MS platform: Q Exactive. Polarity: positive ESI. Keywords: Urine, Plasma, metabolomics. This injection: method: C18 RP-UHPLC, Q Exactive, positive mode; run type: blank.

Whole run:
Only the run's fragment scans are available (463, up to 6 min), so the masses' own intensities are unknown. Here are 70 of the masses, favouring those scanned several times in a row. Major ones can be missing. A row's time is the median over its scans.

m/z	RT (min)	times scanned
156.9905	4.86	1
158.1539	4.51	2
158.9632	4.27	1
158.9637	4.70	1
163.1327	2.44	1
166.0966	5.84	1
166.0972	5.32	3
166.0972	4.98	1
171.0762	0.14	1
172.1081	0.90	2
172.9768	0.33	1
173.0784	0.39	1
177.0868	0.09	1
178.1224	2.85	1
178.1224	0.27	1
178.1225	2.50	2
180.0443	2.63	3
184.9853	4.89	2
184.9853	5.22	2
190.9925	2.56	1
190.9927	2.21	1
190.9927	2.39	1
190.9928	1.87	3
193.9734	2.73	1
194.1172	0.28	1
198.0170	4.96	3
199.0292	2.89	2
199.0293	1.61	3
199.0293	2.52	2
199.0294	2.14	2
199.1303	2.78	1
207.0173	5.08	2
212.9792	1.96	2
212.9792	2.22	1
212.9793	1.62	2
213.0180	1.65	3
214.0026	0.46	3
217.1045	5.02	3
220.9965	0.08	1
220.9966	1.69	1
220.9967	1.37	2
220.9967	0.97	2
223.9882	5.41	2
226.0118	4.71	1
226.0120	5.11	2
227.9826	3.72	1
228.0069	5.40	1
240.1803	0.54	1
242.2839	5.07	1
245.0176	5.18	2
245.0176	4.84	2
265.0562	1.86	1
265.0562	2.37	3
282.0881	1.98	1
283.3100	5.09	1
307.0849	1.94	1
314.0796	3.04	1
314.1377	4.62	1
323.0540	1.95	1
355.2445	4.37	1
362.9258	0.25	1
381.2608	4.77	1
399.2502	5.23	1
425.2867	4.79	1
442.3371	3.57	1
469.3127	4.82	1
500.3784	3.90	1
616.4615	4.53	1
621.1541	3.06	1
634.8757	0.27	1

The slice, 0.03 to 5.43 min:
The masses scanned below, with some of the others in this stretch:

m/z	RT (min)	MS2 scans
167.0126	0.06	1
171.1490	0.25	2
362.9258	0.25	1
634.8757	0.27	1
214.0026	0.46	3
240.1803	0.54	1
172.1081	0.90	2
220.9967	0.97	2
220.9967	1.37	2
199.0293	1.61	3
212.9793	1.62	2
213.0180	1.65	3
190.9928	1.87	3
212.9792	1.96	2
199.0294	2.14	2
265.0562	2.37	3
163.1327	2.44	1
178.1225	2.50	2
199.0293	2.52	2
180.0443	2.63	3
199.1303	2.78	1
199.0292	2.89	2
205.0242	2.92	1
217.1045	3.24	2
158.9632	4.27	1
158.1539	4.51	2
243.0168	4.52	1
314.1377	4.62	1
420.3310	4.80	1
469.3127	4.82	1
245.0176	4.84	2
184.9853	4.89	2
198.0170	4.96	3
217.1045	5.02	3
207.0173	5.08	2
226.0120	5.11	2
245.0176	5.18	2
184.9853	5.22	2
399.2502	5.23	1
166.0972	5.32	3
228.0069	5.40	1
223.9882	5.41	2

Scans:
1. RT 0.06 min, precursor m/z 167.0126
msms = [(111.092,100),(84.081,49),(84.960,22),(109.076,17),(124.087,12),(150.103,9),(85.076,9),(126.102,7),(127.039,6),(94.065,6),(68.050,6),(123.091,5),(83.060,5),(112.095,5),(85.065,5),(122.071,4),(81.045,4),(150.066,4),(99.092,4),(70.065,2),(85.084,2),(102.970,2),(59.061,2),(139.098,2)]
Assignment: No confident formula. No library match.

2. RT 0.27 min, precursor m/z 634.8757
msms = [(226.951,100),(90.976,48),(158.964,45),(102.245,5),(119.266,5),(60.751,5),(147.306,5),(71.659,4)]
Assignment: Likely salt cluster ion. Confidence 0.80.

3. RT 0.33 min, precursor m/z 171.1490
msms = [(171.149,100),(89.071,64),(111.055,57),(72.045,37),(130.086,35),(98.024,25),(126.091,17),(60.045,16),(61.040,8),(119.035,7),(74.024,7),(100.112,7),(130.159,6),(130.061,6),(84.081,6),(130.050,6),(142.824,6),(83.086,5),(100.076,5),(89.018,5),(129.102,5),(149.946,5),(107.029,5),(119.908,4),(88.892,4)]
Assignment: C9H19N2O+; most likely C9H18N2O as [M+H]+. No structure assigned. Confidence 0.92.
Annotated peaks: 60.045 C2H6NO+ loss of C7H13N; 72.045 C3H6NO+ loss of C6H13N; 83.086 C6H11+ loss of C3H8N2O; 84.081 C5H10N+ loss of C4H9NO; 89.071 C3H9N2O+ loss of C6H10; 100.076 C5H10NO+ loss of C4H9N; 100.112 C6H14N+ loss of C3H5NO; 126.091 C7H12NO+ loss of C2H7N; 129.102 C6H13N2O+ loss of C3H6; 171.149 C9H19N2O+ precursor

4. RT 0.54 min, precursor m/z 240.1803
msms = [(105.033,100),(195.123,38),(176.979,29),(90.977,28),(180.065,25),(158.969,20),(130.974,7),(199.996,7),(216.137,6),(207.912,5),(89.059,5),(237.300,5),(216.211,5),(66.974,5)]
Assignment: Losses from the precursor: C2H7N to 195.123. No confident formula. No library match.

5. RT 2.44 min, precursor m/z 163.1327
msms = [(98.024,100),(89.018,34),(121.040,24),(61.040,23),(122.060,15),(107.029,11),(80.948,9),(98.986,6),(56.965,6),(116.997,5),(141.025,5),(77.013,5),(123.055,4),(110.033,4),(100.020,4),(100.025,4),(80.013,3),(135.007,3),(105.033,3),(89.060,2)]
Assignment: Tentative composition C8H19O3+. Some main peaks are unassigned, so the spectrum may be mixed.

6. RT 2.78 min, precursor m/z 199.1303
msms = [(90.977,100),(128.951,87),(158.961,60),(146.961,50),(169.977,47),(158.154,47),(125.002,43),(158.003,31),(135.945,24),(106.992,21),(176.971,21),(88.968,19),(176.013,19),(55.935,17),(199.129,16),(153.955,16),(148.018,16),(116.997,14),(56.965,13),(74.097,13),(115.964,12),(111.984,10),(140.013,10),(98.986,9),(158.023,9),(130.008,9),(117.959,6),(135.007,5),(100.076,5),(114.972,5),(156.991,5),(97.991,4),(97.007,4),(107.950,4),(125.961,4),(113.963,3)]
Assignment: No confident formula. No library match.

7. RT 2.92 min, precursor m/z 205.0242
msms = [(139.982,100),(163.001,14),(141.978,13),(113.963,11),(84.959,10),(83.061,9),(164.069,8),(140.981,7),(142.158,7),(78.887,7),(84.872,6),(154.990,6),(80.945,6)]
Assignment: No confident formula. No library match.

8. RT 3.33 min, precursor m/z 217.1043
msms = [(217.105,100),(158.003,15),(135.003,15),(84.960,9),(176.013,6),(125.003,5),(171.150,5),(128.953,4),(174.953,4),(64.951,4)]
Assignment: Likely inorganic or metal-containing ion. A better scan would help confirm this. Confidence 0.78.

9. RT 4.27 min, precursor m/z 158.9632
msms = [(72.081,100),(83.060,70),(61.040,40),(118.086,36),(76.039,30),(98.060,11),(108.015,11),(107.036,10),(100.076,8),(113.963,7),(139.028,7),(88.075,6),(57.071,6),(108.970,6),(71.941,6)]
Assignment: No confident formula. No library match.

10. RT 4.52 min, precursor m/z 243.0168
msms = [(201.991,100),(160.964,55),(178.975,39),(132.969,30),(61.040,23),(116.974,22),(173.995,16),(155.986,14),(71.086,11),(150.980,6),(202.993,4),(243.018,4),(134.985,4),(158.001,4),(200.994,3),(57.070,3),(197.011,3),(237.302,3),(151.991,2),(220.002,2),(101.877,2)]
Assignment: Likely inorganic or metal-containing ion. Confidence 0.80.

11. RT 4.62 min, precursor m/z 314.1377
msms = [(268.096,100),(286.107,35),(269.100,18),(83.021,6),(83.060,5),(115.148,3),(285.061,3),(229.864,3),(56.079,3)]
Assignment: [M+H]+ of C18H19NO4, probably Coumarin 314, CCOC(=O)c1cc2cc3c4c(c2oc1=O)CCCN4CCC3. Confidence 0.86.
Annotated peaks: 268.096 C16H14NO3+ loss of C2H6O; 286.107 C16H16NO4+ loss of C2H4
Structure candidates for C18H19NO4 [M+H]+, most likely first: Coumarin 314, CCOC(=O)c1cc2cc3c4c(c2oc1=O)CCCN4CCC3 (0.86); other (0.14)

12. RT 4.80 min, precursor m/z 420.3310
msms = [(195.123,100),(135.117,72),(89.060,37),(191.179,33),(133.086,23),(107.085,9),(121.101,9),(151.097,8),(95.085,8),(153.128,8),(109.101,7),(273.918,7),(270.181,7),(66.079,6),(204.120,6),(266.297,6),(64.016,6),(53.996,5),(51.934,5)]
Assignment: C22H46NO6+; most likely C22H42O6 as [M+NH4]+. No structure assigned. Confidence 0.87.
Annotated peaks: 95.085 C7H11+; 107.085 C8H11+; 109.101 C8H13+; 121.101 C9H13+; 135.117 C10H15+; 151.097 C6H15O4+; 153.128 C10H17O+; 191.179 C14H23+; 195.123 C8H19O5+

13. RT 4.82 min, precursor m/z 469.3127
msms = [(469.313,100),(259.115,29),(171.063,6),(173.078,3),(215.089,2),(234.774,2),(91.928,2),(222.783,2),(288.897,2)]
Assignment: Tentative formulas, best first: C24H46NaO7+, score 0.22. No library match.

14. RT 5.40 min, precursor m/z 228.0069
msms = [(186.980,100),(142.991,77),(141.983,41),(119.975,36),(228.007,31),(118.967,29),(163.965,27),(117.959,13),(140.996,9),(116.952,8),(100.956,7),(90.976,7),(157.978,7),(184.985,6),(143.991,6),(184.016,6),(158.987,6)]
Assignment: Likely inorganic or metal-containing ion. Confidence 0.80.

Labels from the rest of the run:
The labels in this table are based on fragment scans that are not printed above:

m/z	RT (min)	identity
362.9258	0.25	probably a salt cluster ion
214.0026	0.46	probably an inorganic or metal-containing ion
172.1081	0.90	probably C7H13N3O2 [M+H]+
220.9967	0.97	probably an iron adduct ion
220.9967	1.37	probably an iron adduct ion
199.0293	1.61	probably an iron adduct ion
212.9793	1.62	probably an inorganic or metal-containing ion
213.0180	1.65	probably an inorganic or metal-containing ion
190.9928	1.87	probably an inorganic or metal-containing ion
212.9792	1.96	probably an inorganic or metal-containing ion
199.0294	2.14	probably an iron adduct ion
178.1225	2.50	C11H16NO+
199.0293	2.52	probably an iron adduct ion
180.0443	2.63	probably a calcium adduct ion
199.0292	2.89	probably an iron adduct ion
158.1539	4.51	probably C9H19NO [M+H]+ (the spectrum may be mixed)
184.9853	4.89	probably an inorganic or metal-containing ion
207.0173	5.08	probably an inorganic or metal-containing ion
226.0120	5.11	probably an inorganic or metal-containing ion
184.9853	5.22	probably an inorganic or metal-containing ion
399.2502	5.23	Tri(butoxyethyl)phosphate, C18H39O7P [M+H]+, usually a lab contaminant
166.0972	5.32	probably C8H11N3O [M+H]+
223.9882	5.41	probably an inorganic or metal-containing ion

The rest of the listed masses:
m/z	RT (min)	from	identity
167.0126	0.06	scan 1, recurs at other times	not assigned (perhaps background, or a peak's tail)
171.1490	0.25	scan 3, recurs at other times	probably C9H18N2O [M+H]+ (perhaps background, or a peak's tail)
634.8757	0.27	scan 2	probably a salt cluster ion
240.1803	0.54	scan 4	not assigned
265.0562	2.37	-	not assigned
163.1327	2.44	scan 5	tentatively C8H19O3+ (the spectrum may be mixed)
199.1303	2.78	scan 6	not assigned
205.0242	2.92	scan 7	not assigned
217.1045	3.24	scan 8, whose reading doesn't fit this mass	not assigned
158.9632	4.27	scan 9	not assigned
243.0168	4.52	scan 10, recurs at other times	probably an inorganic or metal-containing ion (perhaps background, or a peak's tail)
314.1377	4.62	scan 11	likely Coumarin 314, C18H19NO4 [M+H]+, usually a lab contaminant
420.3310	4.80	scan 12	probably C22H42O6 [M+NH4]+
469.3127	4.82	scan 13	not assigned
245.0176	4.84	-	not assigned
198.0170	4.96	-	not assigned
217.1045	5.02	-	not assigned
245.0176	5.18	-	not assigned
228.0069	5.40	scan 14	probably an inorganic or metal-containing ion